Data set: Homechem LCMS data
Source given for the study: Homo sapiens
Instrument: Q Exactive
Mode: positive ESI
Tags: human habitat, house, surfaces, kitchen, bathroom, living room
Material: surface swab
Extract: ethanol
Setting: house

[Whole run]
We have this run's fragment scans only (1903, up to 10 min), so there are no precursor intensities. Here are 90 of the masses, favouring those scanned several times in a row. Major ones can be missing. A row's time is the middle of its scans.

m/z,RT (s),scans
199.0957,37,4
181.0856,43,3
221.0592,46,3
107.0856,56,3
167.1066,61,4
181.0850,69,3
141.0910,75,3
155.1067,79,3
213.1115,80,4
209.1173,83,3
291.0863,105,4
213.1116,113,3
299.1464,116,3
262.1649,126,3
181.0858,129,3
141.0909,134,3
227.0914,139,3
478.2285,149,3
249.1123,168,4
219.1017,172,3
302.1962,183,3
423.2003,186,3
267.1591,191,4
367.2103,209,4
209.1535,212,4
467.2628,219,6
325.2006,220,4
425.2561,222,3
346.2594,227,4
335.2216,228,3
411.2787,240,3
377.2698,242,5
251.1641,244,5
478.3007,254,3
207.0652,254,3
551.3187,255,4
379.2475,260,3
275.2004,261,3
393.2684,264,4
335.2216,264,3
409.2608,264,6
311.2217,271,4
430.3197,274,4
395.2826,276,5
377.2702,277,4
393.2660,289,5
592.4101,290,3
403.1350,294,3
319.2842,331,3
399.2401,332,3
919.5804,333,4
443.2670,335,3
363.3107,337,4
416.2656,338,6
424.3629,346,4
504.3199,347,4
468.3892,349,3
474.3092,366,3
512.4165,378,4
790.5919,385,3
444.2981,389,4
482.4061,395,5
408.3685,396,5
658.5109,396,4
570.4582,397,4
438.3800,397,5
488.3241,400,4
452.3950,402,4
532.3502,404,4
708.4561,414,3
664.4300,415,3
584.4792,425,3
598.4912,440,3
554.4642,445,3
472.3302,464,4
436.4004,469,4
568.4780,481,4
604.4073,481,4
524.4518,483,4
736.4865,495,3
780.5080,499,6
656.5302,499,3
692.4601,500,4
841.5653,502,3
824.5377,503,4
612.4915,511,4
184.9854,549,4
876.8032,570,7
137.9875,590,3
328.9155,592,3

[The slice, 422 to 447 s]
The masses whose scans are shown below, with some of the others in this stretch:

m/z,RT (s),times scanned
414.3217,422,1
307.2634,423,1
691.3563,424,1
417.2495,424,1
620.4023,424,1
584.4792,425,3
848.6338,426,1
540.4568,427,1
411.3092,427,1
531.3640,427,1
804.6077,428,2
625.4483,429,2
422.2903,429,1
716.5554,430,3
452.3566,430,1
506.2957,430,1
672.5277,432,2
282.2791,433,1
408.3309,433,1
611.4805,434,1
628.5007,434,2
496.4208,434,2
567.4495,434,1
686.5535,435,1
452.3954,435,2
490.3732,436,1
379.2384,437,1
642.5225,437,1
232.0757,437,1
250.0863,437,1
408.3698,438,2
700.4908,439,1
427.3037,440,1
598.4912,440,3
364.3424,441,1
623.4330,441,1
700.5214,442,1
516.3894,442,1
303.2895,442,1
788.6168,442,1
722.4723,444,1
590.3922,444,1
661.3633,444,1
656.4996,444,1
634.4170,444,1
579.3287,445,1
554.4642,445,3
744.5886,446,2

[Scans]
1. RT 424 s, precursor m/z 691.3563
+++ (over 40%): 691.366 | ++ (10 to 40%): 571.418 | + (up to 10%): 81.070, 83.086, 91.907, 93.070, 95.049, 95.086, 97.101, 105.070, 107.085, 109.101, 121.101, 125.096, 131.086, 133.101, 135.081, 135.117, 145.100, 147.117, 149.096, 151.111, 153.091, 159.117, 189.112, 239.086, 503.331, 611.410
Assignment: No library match. No formula scored well. Small ions: 151.111 C10H15O+, 147.117 C11H15+, 133.101 C10H13+, 131.086 C10H11+, 125.096 C8H13O+, 121.101 C9H13+, 109.101 C8H13+, 107.085 C8H11+, 105.070 C8H9+, 97.101 C7H13+, 95.086 C7H11+, 95.049 C6H7O+, 93.070 C7H9+, 81.070 C6H9+.

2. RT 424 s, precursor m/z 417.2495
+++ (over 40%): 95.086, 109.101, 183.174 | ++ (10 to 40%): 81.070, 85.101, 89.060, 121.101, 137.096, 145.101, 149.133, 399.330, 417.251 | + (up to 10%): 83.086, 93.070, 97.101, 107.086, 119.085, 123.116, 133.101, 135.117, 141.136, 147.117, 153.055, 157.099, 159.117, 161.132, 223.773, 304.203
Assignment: Best ion formula, uncertain: C22H33N4O4+. This spectrum alone may not be enough to confirm it. Confidence 0.57.
Annotated peaks:
- 81.070 = C6H9+
- 83.086 = C6H11+
- 85.101 = C6H13+
- 93.070 = C7H9+
- 95.086 = C7H11+
- 97.101 = C7H13+
- 107.086 = C8H11+
- 109.101 = C8H13+
- 119.085 = C9H11+
- 121.101 = C9H13+
- 123.116 = C9H15+
- 133.101 = C10H13+
- 135.117 = C10H15+
- 137.096 = C9H13O+
- 145.101 = C11H13+
- 147.117 = C11H15+
- 149.133 = C11H17+
- 153.055 = C8H9O3+
- 159.117 = C12H15+
- 161.132 = C12H17+
- 183.174 = C12H23O+
- 417.251 = C22H33N4O4+ (precursor)
Candidates for C22H32N4O4 [M+H]+, with the chance of each:
- CC(C)CC(NC(=O)C(N)C(C)C)C(=O)NC(Cc1c[nH]c2ccccc12)C(=O)O (8%)
- CCC(C)C(NC(=O)C(N)C(C)C)C(=O)NC(Cc1c[nH]c2ccccc12)C(=O)O (3%)
- something else (89%)

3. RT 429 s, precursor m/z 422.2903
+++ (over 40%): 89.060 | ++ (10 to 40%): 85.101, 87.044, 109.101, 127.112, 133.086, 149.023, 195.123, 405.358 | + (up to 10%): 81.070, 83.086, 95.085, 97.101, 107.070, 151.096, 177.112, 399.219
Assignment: Best ion formula, uncertain: C24H40NO5+. Confidence 0.84.
Annotated peaks:
- 83.086 = C6H11+
- 85.101 = C6H13+
- 87.044 = C4H7O2+
- 95.085 = C7H11+
- 97.101 = C7H13+
- 107.070 = C4H11O3+
- 109.101 = C8H13+
- 127.112 = C8H15O+
- 149.023 = C8H5O3+
- 151.096 = C6H15O4+
- 195.123 = C8H19O5+

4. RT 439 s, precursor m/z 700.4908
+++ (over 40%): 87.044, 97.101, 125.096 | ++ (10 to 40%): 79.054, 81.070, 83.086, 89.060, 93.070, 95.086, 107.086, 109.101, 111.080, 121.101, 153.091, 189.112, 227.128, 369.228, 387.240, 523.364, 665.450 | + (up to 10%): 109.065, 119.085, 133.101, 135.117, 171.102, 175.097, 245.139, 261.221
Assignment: Likely the lipid PA 35:4 (C38H67O8P, [M+NH4]+). Confidence 0.75.
Annotated peaks:
- 79.054 = C6H7+
- 81.070 = C6H9+
- 83.086 = C6H11+
- 87.044 = C4H7O2+
- 93.070 = C7H9+
- 95.086 = C7H11+
- 97.101 = C7H13+
- 107.086 = C8H11+
- 109.065 = C7H9O+
- 109.101 = C8H13+
- 111.080 = C7H11O+
- 119.085 = C9H11+
- 121.101 = C9H13+
- 125.096 = C8H13O+
- 133.101 = C10H13+
- 135.117 = C10H15+
- 153.091 = C9H13O2+
- 171.102 = C9H15O3+
- 175.097 = C8H15O4+
- 189.112 = C9H17O4+
- 227.128 = C12H19O4+
- 245.139 = C12H21O5+
- 261.221 = C18H29O+

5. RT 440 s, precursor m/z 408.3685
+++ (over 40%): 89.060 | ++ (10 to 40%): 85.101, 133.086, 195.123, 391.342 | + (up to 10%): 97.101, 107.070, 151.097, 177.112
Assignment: Tentatively 2-[2-[2-(2-tetradecoxyethoxy)ethoxy]ethoxy]ethanol, CCCCCCCCCCCCCCOCCOCCOCCOCCO or a related isomer (C22H46O5, [M+NH4]+). Confidence 0.69. Class: Organooxygen compounds.
Annotated peaks:
- 85.101 = C6H13+
- 107.070 = C4H11O3+
- 151.097 = C6H15O4+
- 195.123 = C8H19O5+
- 391.342 = C22H47O5+

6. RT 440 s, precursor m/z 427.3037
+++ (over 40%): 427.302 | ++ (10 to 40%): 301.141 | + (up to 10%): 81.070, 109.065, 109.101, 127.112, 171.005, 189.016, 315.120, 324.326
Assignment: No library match. No formula scored well. Small ions: 127.112 C8H15O+, 81.070 C6H9+.

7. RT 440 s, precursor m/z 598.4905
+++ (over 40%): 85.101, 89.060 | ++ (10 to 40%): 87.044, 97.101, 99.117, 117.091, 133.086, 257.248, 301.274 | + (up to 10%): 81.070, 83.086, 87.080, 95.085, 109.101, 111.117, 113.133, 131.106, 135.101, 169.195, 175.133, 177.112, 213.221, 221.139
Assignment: C31H68NO9+; most likely C31H64O9 as [M+NH4]+. No structure assigned. Confidence 0.99. Class: Organooxygen compounds.
Annotated peaks:
- 83.086 = C6H11+
- 85.101 = C6H13+
- 87.044 = C4H7O2+
- 87.080 = C5H11O+
- 97.101 = C7H13+
- 99.117 = C7H15+
- 111.117 = C8H15+
- 113.133 = C8H17+
- 117.091 = C6H13O2+
- 131.106 = C7H15O2+
- 169.195 = C12H25+
- 175.133 = C9H19O3+
- 213.221 = C14H29O+
- 257.248 = C16H33O2+
- 301.274 = C18H37O3+
Candidates for C31H64O9 [M+NH4]+, with the chance of each:
- CCCCCCCCCCCCOCCOCCOCCOCCOCCOCCOCCOCCOC(C)C (9%)
- CCCCCCCCCCCCOCC(C)OCC(C)OCC(C)OCCOCCOCCOCCOCCO (4%)
- something else (87%)

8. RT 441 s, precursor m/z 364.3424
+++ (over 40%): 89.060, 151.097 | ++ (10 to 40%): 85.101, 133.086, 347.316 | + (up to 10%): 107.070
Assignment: Tentatively 2-[2-(2-tetradecoxyethoxy)ethoxy]ethanol, CCCCCCCCCCCCCCOCCOCCOCCO or a related isomer (C20H42O4, [M+NH4]+). Confidence 0.61. Class: Organooxygen compounds.
Annotated peaks:
- 85.101 = C6H13+
- 107.070 = C4H11O3+
- 151.097 = C6H15O4+
- 347.316 = C20H43O4+

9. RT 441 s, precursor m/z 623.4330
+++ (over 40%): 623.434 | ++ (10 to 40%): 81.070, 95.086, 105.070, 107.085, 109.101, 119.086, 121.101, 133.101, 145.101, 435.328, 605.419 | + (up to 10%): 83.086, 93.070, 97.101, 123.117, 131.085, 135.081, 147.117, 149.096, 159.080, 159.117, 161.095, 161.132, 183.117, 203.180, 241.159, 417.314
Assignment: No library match. Candidate ion formulas, none certain: C39H59O6+ 0.52. Assuming C39H59O6+: assigned ions: 605.419 C39H57O5+, 417.314 C30H41O+, 241.159 C17H21O+, 203.180 C15H23+, 183.117 C14H15+, 161.132 C12H17+, 161.095 C11H13O+, 159.117 C12H15+, 159.080 C11H11O+, 149.096 C10H13O+, 147.117 C11H15+, 145.101 C11H13+, 135.081 C9H11O+, 133.101 C10H13+, 131.085 C10H11+, 123.117 C9H15+, 121.101 C9H13+, 119.086 C9H11+, 109.101 C8H13+, 107.085 C8H11+, 105.070 C8H9+, 97.101 C7H13+, 95.086 C7H11+, 93.070 C7H9+, 83.086 C6H11+, 81.070 C6H9+.

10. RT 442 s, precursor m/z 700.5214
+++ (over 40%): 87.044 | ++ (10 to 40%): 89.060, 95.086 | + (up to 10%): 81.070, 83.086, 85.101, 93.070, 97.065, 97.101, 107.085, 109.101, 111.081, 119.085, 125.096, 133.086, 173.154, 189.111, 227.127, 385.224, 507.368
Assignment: C35H74NO12+; most likely C35H70O12 as [M+NH4]+. No structure assigned. A better scan would help confirm this. Confidence 0.80.
Annotated peaks:
- 81.070 = C6H9+
- 83.086 = C6H11+
- 85.101 = C6H13+
- 87.044 = C4H7O2+
- 89.060 = C4H9O2+
- 93.070 = C7H9+
- 95.086 = C7H11+
- 97.101 = C7H13+
- 109.101 = C8H13+
- 125.096 = C8H13O+
- 189.111 = C9H17O4+
- 227.127 = C12H19O4+

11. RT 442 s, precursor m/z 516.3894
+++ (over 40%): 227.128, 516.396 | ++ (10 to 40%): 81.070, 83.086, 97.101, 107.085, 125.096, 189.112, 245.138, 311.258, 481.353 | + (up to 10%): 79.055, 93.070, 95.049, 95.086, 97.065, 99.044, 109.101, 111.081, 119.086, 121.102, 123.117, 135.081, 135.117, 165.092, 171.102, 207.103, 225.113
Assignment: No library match. Candidate ion formulas, none certain: C28H54NO7+ 0.85. Assuming C28H54NO7+: assigned product ions: 481.353 C28H49O6+, 311.258 C19H35O3+, 245.138 C12H21O5+, 227.128 C12H19O4+, 225.113 C12H17O4+, 189.112 C9H17O4+, 171.102 C9H15O3+, 165.092 C10H13O2+, 135.117 C10H15+, 135.081 C9H11O+, 125.096 C8H13O+, 123.117 C9H15+, 121.102 C9H13+, 119.086 C9H11+, 111.081 C7H11O+, 109.101 C8H13+, 107.085 C8H11+, 99.044 C5H7O2+, 97.101 C7H13+, 97.065 C6H9O+, 95.086 C7H11+, 95.049 C6H7O+, 93.070 C7H9+, 83.086 C6H11+, 81.070 C6H9+, 79.055 C6H7+. Precursor loses H2O + NH3 to 481.353.

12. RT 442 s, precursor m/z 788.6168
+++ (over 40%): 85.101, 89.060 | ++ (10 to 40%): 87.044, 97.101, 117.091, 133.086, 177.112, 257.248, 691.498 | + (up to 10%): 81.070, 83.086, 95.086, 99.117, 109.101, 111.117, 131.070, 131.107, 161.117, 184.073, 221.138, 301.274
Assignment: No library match. No formula scored well. Small ions: 133.086 C6H13O3+, 117.091 C6H13O2+, 111.117 C8H15+, 97.101 C7H13+, 89.060 C4H9O2+, 87.044 C4H7O2+, 85.101 C6H13+, 83.086 C6H11+.

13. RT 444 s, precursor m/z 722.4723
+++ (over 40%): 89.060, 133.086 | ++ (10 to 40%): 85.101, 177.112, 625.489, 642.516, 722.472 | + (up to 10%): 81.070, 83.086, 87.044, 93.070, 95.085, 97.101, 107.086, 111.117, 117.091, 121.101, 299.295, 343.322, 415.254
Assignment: Best ion formula, uncertain: C38H70NNaO8P+. This ion alone may not settle the call. Confidence 0.70.
Annotated peaks:
- 81.070 = C6H9+
- 83.086 = C6H11+
- 85.101 = C6H13+
- 87.044 = C4H7O2+
- 97.101 = C7H13+
- 117.091 = C6H13O2+
- 299.295 = C19H39O2+
- 343.322 = C21H43O3+
- 722.472 = C38H70NNaO8P+ (precursor)

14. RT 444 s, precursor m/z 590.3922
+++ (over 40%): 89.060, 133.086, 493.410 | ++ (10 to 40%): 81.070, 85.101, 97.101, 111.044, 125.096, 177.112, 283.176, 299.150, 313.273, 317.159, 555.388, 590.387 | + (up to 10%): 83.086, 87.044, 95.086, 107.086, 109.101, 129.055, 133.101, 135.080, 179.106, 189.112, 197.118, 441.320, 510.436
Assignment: Best ion formula, uncertain: C30H56NO10+.
Annotated peaks:
- 81.070 = C6H9+
- 83.086 = C6H11+
- 85.101 = C6H13+
- 87.044 = C4H7O2+
- 89.060 = C4H9O2+
- 95.086 = C7H11+
- 97.101 = C7H13+
- 107.086 = C8H11+
- 109.101 = C8H13+
- 111.044 = C6H7O2+
- 125.096 = C8H13O+
- 129.055 = C6H9O3+
- 133.086 = C6H13O3+
- 133.101 = C10H13+
- 135.080 = C9H11O+
- 177.112 = C8H17O4+
- 179.106 = C11H15O2+
- 189.112 = C9H17O4+
- 197.118 = C11H17O3+
- 283.176 = C12H27O7+
- 313.273 = C19H37O3+
- 317.159 = C15H25O7+
- 441.320 = C25H45O6+
- 590.387 = C30H56NO10+ (precursor)

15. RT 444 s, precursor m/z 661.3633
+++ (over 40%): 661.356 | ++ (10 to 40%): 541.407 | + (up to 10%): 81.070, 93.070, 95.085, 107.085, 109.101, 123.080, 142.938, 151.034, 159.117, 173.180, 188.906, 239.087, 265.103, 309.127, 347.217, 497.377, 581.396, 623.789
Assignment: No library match. No formula scored well. Small ions: 109.101 C8H13+, 107.085 C8H11+, 95.085 C7H11+, 93.070 C7H9+, 81.070 C6H9+.

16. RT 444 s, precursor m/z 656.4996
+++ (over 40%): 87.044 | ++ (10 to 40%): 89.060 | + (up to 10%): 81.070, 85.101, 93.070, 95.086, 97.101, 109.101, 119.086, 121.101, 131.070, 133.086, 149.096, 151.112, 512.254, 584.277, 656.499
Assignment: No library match. Candidate ion formulas, none certain: C39H66N3O5+ 0.23. Small ions: 133.086 C6H13O3+, 95.086 C7H11+, 89.060 C4H9O2+, 87.044 C4H7O2+, 85.101 C6H13+, 81.070 C6H9+.

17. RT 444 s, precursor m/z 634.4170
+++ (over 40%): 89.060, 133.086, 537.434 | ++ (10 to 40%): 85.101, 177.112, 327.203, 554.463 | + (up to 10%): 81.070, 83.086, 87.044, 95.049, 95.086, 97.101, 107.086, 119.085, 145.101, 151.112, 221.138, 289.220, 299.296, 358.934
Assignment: C29H64NO11S+; most likely C29H60O11S as [M+NH4]+. No structure assigned. Confidence 0.84.
Annotated peaks:
- 81.070 = C6H9+
- 83.086 = C6H11+
- 85.101 = C6H13+
- 87.044 = C4H7O2+
- 89.060 = C4H9O2+
- 95.049 = C6H7O+
- 95.086 = C7H11+
- 97.101 = C7H13+
- 107.086 = C8H11+
- 119.085 = C9H11+
- 133.086 = C6H13O3+
- 145.101 = C11H13+
- 151.112 = C10H15O+
- 177.112 = C8H17O4+
- 221.138 = C10H21O5+
- 289.220 = C16H33O2S+
- 327.203 = C17H29NO5+•
- 537.434 = C29H61O8+
Candidates for C29H60O11S [M+NH4]+, with the chance of each:
- CCCCCCCCCCCCCCCOCCOCCOCCOCCOCCOCCOCCOS(=O)(=O)O (in silico) (15%)
- something else (85%)

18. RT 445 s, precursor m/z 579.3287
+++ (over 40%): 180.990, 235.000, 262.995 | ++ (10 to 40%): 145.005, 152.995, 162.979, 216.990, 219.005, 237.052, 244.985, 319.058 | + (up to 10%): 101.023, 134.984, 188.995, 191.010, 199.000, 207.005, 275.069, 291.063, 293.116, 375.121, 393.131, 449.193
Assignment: Best ion formula, uncertain: C28H52O10P+. Confidence 0.67.
Annotated peaks:
- 145.005 = C5H6O3P+
- 152.995 = C3H6O5P+
- 162.979 = C4H4O5P+
- 180.990 = C4H6O6P+
- 188.995 = C6H6O5P+
- 191.010 = C6H8O5P+
- 199.000 = C4H8O7P+
- 207.005 = C6H8O6P+
- 216.990 = C7H6O6P+
- 219.005 = C7H8O6P+
- 235.000 = C7H8O7P+
- 237.052 = C8H14O6P+
- 244.985 = C8H6O7P+
- 262.995 = C8H8O8P+
- 293.116 = C12H22O6P+
- 393.131 = C16H26O9P+
- 449.193 = C20H34O9P+

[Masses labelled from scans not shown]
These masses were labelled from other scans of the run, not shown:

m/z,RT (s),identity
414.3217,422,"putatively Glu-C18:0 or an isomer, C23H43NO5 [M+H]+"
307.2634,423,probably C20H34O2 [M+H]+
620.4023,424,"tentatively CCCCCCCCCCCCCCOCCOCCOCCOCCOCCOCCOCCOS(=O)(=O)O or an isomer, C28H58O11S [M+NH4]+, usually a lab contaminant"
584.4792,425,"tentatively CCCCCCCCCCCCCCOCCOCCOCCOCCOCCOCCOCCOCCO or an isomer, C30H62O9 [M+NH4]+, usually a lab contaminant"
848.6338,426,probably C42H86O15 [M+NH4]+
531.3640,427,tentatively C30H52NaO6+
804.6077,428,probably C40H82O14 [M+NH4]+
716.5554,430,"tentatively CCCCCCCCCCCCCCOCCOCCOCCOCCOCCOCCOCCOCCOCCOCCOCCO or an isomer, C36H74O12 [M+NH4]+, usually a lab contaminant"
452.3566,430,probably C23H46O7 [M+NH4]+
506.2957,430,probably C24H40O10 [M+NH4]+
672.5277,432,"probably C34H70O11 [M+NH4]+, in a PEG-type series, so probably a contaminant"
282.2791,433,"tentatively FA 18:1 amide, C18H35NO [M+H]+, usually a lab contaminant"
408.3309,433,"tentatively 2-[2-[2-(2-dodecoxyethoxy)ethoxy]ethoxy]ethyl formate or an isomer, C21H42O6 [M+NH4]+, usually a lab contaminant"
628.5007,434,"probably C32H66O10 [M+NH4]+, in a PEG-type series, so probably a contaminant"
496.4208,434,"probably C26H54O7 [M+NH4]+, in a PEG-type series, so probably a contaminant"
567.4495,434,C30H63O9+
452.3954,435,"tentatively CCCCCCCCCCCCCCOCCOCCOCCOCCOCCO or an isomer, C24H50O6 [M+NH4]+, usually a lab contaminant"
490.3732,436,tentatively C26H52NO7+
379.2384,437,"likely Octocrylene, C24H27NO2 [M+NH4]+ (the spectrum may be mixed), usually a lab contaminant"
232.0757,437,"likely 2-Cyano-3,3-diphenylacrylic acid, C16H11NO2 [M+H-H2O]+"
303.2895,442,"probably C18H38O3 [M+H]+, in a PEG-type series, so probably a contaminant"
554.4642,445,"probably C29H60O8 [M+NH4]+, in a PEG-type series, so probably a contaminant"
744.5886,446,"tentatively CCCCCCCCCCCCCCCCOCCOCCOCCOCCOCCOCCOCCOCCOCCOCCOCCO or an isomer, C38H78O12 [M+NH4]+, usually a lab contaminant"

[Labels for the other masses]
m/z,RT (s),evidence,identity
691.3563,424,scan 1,not assigned
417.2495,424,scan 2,tentatively C22H33N4O4+
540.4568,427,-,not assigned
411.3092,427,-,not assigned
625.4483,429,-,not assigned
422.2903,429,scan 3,tentatively C24H40NO5+
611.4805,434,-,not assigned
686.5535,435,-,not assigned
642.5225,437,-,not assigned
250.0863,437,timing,"probably [M+H]+ of the molecule that gives 232.0757 (likely 2-Cyano-3,3-diphenylacrylic acid)"
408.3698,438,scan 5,"tentatively 2-[2-[2-(2-tetradecoxyethoxy)ethoxy]ethoxy]ethanol or an isomer, C22H46O5 [M+NH4]+, usually a lab contaminant"
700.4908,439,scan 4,"likely PA 35:4, C38H67O8P [M+NH4]+"
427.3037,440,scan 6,not assigned
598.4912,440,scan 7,"probably C31H64O9 [M+NH4]+, in a PEG-type series, so probably a contaminant"
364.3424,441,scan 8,"tentatively 2-[2-(2-tetradecoxyethoxy)ethoxy]ethanol or an isomer, C20H42O4 [M+NH4]+, usually a lab contaminant"
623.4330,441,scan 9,not assigned
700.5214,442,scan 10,probably C35H70O12 [M+NH4]+
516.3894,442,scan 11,not assigned
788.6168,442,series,"likely an ethoxylated polymer, one of a series with steps of C2H4O"
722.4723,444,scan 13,tentatively C38H70NNaO8P+
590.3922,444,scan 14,tentatively C30H56NO10+
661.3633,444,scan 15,not assigned
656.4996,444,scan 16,not assigned
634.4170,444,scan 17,probably C29H60O11S [M+NH4]+
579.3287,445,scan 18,tentatively C28H52O10P+

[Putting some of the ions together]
- At 437 s, 2 masses probably come from one molecule, likely 2-Cyano-3,3-diphenylacrylic acid (C16H11NO2): 232.0757 [M+H-H2O]+ and 250.0863 [M+H]+.